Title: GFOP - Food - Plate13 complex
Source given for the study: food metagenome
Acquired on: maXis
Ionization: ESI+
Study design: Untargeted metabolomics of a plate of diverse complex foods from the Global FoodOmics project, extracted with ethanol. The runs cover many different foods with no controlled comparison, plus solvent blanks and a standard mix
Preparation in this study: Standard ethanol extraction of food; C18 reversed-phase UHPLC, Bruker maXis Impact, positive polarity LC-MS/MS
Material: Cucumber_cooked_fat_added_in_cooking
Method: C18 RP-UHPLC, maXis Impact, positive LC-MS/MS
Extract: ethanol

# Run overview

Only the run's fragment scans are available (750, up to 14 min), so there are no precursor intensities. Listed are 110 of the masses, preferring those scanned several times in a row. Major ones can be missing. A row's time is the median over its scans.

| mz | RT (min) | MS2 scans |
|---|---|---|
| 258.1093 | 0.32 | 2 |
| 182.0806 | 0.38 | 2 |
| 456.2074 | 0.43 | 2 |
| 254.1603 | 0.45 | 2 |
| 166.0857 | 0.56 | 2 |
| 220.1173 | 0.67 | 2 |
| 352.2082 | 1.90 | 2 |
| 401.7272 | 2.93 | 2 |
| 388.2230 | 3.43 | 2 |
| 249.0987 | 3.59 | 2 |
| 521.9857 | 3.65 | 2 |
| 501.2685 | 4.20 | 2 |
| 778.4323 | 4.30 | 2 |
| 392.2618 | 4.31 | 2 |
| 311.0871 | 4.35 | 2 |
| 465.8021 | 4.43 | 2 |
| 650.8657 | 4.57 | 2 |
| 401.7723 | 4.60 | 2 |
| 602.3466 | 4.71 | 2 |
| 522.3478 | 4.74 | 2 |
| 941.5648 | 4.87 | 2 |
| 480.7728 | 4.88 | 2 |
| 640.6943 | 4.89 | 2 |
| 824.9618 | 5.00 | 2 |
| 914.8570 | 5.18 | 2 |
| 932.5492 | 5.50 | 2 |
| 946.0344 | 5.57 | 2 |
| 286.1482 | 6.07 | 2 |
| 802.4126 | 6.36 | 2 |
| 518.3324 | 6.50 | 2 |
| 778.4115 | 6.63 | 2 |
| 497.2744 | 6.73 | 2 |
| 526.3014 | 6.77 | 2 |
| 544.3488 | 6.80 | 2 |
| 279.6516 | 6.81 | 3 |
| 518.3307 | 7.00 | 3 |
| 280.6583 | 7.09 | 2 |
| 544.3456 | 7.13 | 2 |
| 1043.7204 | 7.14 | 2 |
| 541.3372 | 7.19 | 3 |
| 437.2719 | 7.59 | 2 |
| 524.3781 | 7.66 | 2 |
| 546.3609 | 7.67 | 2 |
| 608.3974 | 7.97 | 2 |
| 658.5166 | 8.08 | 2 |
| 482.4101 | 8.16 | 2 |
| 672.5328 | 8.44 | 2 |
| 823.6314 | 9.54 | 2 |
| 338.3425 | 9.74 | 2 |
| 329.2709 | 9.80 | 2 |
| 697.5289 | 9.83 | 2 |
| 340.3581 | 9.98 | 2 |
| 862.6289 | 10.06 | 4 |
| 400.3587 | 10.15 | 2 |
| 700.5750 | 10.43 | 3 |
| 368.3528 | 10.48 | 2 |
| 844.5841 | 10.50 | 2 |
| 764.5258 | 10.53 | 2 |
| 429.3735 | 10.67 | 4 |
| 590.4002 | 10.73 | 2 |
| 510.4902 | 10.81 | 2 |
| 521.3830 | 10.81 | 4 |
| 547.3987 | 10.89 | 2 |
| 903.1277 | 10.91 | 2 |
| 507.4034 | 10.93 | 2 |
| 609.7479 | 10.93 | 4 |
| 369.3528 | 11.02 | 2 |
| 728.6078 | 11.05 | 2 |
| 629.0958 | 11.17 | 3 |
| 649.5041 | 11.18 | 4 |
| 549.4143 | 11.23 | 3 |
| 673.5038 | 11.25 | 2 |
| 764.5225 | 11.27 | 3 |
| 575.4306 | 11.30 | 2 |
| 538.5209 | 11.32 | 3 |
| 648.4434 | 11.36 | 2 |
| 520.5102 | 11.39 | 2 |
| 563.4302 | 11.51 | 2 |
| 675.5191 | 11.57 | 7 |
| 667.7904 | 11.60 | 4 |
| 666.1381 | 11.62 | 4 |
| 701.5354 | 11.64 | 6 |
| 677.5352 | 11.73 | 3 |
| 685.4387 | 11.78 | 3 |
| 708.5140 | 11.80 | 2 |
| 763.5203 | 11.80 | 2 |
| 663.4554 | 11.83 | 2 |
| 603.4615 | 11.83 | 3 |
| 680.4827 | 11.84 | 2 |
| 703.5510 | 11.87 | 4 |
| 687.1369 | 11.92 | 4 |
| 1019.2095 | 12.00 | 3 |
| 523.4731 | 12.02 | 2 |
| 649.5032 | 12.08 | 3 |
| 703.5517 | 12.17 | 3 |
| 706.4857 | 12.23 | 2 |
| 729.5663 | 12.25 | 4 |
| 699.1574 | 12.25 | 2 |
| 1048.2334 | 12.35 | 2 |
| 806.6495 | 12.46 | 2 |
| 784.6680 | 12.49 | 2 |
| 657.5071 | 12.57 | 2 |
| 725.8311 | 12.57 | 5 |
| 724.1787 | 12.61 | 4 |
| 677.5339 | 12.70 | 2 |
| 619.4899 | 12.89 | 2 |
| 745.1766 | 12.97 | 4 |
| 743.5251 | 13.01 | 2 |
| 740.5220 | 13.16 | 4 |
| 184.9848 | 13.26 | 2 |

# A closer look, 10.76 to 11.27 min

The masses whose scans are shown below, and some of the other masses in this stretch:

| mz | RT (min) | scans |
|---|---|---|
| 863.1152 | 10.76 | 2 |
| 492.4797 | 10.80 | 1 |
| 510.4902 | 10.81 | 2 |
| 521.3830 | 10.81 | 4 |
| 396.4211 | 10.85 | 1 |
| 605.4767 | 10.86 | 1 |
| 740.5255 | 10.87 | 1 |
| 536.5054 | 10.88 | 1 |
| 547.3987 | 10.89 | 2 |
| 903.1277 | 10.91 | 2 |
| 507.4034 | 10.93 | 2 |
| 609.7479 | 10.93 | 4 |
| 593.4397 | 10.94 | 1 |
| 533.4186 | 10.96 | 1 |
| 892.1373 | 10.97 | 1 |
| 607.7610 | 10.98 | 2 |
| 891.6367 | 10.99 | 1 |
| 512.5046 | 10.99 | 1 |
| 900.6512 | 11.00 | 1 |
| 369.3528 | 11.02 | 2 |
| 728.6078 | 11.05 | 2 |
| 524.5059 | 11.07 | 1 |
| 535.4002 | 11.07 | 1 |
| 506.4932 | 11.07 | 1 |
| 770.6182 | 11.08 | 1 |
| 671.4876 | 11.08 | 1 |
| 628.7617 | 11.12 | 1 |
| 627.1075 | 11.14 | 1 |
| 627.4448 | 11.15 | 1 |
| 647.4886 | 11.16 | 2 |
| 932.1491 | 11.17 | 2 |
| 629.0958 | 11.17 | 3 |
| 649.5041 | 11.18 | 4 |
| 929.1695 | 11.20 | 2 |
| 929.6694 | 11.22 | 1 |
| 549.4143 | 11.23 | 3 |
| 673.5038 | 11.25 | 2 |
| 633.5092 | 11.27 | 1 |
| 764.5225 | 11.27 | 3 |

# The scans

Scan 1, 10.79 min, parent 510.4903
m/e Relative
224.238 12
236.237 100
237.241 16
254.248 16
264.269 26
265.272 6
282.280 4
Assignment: Likely the lipid Cer 32:1;O2 (C32H63NO3, [M+H]+). Estimated probability 0.84.
Peaks:
282.280 C18H36NO+
264.269 C18H34N+
254.248 C16H32NO+
236.237 C16H30N+
224.238 C15H30N+

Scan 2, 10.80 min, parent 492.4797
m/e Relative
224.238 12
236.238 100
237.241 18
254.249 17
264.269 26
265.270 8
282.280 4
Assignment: Appears at about the same time as scan 1, and together they fit one molecule, C32H63NO3, as [M+H]+ there and [M+H-H2O]+ here. A weak lead: Cer 32:1;O2, C32H63NO3, [M+H-H2O]+. Estimated probability 0.59.
Peaks:
282.280 C18H36NO+
264.269 C18H34N+
254.249 C16H32NO+
236.238 C16H30N+
224.238 C15H30N+

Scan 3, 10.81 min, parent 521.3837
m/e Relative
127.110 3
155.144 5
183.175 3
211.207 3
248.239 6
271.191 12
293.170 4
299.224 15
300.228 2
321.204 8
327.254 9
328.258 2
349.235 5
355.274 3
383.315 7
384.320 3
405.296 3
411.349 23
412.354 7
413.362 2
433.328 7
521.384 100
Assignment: Likely formula C29H54O6 ([M+Na]+, ion C29H54NaO6+). Estimated probability 0.92. Likely class: Glycerolipids. This scan alone may not settle the call.
Peaks:
521.384 C29H54NaO6+ precursor
413.362 C25H49O4+ (C4H5NaO2 lost)
405.296 C23H42NaO4+ (C6H12O2 lost)
349.235 C19H34NaO4+ (C10H20O2 lost)
321.204 C17H30NaO4+
299.224 C17H31O4+
293.170 C15H26NaO4+
211.207 C14H27O+
183.175 C12H23O+
155.144 C10H19O+
127.110 C8H15O+

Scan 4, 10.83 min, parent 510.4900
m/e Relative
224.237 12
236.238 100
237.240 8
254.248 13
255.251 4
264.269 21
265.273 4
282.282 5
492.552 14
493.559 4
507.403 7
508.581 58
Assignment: A weak lead: Cer 32:1;O2, C32H63NO3, [M+H]+. Estimated probability 0.70.
Peaks:
282.282 C18H36NO+
264.269 C18H34N+
254.248 C16H32NO+
236.238 C16H30N+
224.237 C15H30N+

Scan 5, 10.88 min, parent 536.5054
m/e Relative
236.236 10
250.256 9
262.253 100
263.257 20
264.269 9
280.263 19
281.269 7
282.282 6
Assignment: A weak lead: Cer 34:2;O2, C34H65NO3, [M+H]+. Estimated probability 0.54.
Peaks:
282.282 C18H36NO+
280.263 C18H34NO+
264.269 C18H34N+
262.253 C18H32N+
250.256 C17H32N+
236.236 C16H30N+

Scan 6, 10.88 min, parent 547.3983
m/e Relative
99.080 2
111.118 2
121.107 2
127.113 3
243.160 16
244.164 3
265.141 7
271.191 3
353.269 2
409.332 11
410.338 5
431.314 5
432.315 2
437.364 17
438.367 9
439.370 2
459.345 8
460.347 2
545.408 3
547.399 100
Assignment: Best ion formula, uncertain: C31H56NaO6+.
Peaks:
547.399 C31H56NaO6+ precursor
431.314 C25H44NaO4+ (C6H12O2 lost)
243.160 C13H23O4+
127.113 C8H15O+
111.118 C8H15+
99.080 C6H11O+

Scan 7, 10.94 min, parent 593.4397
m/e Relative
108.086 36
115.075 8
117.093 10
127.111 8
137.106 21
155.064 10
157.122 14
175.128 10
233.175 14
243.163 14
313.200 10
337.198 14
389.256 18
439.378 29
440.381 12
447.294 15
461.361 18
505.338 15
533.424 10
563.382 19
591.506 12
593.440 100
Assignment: Low-mass fragments fit 117.093 C6H13O2+. Formula: undetermined. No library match.

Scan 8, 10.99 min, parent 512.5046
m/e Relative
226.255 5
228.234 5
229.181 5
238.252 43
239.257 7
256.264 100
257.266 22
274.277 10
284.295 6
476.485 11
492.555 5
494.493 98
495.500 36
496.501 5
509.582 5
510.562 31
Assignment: Likely formula C32H65NO3 ([M+H]+, ion C32H66NO3+). Estimated probability 0.99. Likely class: Sphingolipids.
Peaks:
494.493 C32H64NO2+ (H2O lost)
476.485 C32H62NO+ (2 H2O lost)
284.295 C18H38NO+
274.277 C16H36NO2+
256.264 C16H34NO+
238.252 C16H32N+
229.181 C13H25O3+
228.234 C14H30NO+
226.255 C15H32N+

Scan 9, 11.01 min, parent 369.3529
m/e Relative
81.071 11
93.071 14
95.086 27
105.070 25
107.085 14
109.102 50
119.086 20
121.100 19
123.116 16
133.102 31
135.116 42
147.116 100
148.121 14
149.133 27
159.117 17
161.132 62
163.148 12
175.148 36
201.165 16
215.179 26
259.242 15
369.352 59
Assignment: Ion formula C27H45+; adduct and structure open. Estimated probability 1.00. Likely class: Steroids and steroid derivatives.
Peaks:
369.352 C27H45+ precursor
259.242 C19H31+ (C8H14 lost)
215.179 C16H23+ (C11H22 lost)
201.165 C15H21+ (C12H24 lost)
175.148 C13H19+ (C14H26 lost)
163.148 C12H19+
161.132 C12H17+
159.117 C12H15+
149.133 C11H17+
147.116 C11H15+
135.116 C10H15+
133.102 C10H13+
123.116 C9H15+
121.100 C9H13+
119.086 C9H11+
109.102 C8H13+
107.085 C8H11+
105.070 C8H9+
95.086 C7H11+
93.071 C7H9+
81.071 C6H9+

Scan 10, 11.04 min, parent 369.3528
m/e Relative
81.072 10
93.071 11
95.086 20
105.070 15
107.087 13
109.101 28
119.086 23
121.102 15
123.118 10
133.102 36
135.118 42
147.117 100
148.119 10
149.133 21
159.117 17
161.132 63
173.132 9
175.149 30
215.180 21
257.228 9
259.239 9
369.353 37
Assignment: Ion formula C27H45+; adduct and structure open. Estimated probability 1.00. Likely class: Steroids and steroid derivatives.
Peaks:
369.353 C27H45+ precursor
259.239 C19H31+ (C8H14 lost)
257.228 C19H29+ (C8H16 lost)
215.180 C16H23+ (C11H22 lost)
175.149 C13H19+ (C14H26 lost)
173.132 C13H17+ (C14H28 lost)
161.132 C12H17+
159.117 C12H15+
149.133 C11H17+
147.117 C11H15+
135.118 C10H15+
133.102 C10H13+
123.118 C9H15+
121.102 C9H13+
119.086 C9H11+
109.101 C8H13+
107.087 C8H11+
105.070 C8H9+
95.086 C7H11+
93.071 C7H9+
81.072 C6H9+

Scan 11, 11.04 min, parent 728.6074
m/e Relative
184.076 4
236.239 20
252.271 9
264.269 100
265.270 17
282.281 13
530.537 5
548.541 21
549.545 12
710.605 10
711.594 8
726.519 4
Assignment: Level 3: HexCer 18:1;O2/18:0 | C42H81NO8 | [M+H]+.
Peaks:
549.545 C40H69+
548.541 C36H70NO2+ (C6H12O6 lost)
282.281 C18H36NO+
264.269 C18H34N+
252.271 C17H34N+
236.239 C16H30N+

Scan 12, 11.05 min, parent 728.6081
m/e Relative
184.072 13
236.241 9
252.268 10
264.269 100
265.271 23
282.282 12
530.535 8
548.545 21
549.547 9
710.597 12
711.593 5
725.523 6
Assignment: Lipid: HexCer 18:1;O2/18:0 (C42H81NO8, [M+H]+).
Peaks:
710.597 C42H80NO7+ (H2O lost)
548.545 C36H70NO2+ (C6H12O6 lost)
530.535 C36H68NO+ (C6H14O7 lost)
282.282 C18H36NO+
264.269 C18H34N+
252.268 C17H34N+

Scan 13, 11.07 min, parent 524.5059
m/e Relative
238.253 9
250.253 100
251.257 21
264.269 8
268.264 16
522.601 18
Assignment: Likely formula C33H65NO3 ([M+H]+, ion C33H66NO3+). Estimated probability 1.00. Likely class: Sphingolipids.
Peaks:
268.264 C17H34NO+
264.269 C18H34N+
250.253 C17H32N+
238.253 C16H32N+

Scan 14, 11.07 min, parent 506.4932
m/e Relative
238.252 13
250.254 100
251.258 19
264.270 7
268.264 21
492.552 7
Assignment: Appears at about the same time as scan 13, and together they fit one molecule, C33H65NO3, as [M+H]+ there and [M+H-H2O]+ here. So this ion is probably C33H64NO2+.
Peaks:
268.264 C17H34NO+
264.270 C18H34N+
250.254 C17H32N+
238.252 C16H32N+

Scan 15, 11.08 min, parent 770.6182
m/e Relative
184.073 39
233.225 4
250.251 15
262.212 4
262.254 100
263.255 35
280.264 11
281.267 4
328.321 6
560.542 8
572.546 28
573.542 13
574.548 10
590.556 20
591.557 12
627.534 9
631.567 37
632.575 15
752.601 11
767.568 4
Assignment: Mass differences fit H2O to 752.601, C6H12O6 to 590.556. Formula: undetermined. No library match.

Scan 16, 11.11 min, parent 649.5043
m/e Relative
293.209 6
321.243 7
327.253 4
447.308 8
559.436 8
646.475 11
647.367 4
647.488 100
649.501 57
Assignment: Candidate ion formulas, none certain: C39H69O7+ 0.50. The first would be C39H68O7 as [M+H]+. Under C39H69O7+: peaks explained: 559.436 C35H59O5+, 447.308 C27H43O5+, 327.253 C19H35O4+, 321.243 C20H33O3+, 293.209 C18H29O3+. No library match.

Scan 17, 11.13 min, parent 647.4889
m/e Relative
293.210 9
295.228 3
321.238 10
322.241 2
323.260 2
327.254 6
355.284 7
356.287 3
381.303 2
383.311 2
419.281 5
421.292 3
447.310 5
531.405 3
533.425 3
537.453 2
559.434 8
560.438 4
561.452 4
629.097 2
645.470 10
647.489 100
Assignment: Best ion formula, uncertain: C37H68NaO7+. This scan alone may not settle the call. Estimated probability 0.75.
Peaks:
647.489 C37H68NaO7+ precursor
533.425 C33H57O5+
531.405 C31H56NaO5+ (C6H12O2 lost)
447.310 C25H44NaO5+
419.281 C23H40NaO5+
381.303 C23H41O4+
323.260 C20H35O3+
321.238 C18H34NaO3+
295.228 C18H31O3+

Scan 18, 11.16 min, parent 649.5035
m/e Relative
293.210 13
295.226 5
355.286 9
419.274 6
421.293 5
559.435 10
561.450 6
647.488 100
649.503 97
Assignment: Candidate ion formulas, none certain: C39H69O7+ 0.48. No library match.

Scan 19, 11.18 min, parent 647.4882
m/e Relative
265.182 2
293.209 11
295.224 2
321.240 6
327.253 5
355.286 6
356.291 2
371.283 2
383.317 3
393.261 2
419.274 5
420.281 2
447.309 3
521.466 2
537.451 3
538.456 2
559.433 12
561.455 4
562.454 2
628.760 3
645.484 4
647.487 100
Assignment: Best ion formula, uncertain: C37H68NaO7+. Estimated probability 0.76.
Peaks:
647.487 C37H68NaO7+ precursor
521.466 C35H62NaO+ (C2H6O6 lost)
447.309 C25H44NaO5+
419.274 C23H40NaO5+
371.283 C21H39O5+
265.182 C16H25O3+

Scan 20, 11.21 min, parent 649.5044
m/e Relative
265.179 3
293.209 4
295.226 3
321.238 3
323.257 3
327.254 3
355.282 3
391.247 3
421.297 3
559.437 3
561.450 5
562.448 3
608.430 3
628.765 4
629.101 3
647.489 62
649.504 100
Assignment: Candidate ion formulas, none certain: C39H69O7+ 0.42. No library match.

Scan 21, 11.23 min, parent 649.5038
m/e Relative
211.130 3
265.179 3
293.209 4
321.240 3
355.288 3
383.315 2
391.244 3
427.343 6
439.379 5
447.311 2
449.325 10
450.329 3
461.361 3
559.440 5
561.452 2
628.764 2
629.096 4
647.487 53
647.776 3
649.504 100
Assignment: Candidate ion formulas, none certain: C39H69O7+ 0.48. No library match.

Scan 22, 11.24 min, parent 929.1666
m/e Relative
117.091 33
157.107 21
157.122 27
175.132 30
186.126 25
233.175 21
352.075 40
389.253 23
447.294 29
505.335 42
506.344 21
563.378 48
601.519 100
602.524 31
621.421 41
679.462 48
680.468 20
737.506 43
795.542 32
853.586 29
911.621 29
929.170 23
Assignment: Formula: undetermined. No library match.

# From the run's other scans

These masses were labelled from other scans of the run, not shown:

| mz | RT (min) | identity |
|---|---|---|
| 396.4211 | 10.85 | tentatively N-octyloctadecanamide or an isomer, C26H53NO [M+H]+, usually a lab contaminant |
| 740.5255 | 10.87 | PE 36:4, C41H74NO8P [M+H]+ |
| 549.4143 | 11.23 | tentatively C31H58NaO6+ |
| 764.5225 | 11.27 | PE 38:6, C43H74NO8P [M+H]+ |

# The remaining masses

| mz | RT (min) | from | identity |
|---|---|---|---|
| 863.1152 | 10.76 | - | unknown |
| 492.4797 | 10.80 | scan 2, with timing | probably [M+H-H2O]+ of the molecule that gives 510.4902 (likely Cer 32:1;O2) |
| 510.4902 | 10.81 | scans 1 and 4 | likely Cer 32:1;O2, C32H63NO3 [M+H]+ |
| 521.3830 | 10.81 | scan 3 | probably C29H54O6 [M+Na]+ |
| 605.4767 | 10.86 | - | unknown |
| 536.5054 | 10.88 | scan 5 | tentatively Cer 34:2;O2, C34H65NO3 [M+H]+ |
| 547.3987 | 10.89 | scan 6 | tentatively C31H56NaO6+ |
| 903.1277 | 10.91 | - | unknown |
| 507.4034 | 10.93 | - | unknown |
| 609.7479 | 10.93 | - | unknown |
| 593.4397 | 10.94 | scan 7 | unknown |
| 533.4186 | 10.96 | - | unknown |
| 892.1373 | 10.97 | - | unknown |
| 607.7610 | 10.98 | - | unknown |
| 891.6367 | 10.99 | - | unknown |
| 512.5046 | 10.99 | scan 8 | probably C32H65NO3 [M+H]+ |
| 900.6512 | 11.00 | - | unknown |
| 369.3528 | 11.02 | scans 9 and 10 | C27H45+ |
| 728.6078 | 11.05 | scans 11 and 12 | HexCer 18:1;O2/18:0, C42H81NO8 [M+H]+ |
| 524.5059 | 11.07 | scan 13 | probably C33H65NO3 [M+H]+ |
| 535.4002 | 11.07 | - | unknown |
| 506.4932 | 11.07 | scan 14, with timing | probably [M+H-H2O]+ of the molecule that gives 524.5059 (C33H65NO3) |
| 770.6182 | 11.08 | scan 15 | unknown |
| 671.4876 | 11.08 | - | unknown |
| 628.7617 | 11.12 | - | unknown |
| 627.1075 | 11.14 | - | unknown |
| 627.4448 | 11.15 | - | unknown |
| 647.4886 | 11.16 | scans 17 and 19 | tentatively C37H68NaO7+ |
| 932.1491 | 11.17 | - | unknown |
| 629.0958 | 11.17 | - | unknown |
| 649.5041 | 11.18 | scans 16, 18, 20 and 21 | unknown |
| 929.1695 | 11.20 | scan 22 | unknown |
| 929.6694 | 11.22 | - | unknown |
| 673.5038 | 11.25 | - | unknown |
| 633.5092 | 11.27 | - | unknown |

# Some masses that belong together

- At 10.81 min, 2 masses probably come from one molecule, likely Cer 32:1;O2 (C32H63NO3): 510.4902 [M+H]+ and 492.4797 [M+H-H2O]+.
- At 11.07 min, 2 masses probably come from one molecule, C33H65NO3: 524.5059 [M+H]+ and 506.4932 [M+H-H2O]+.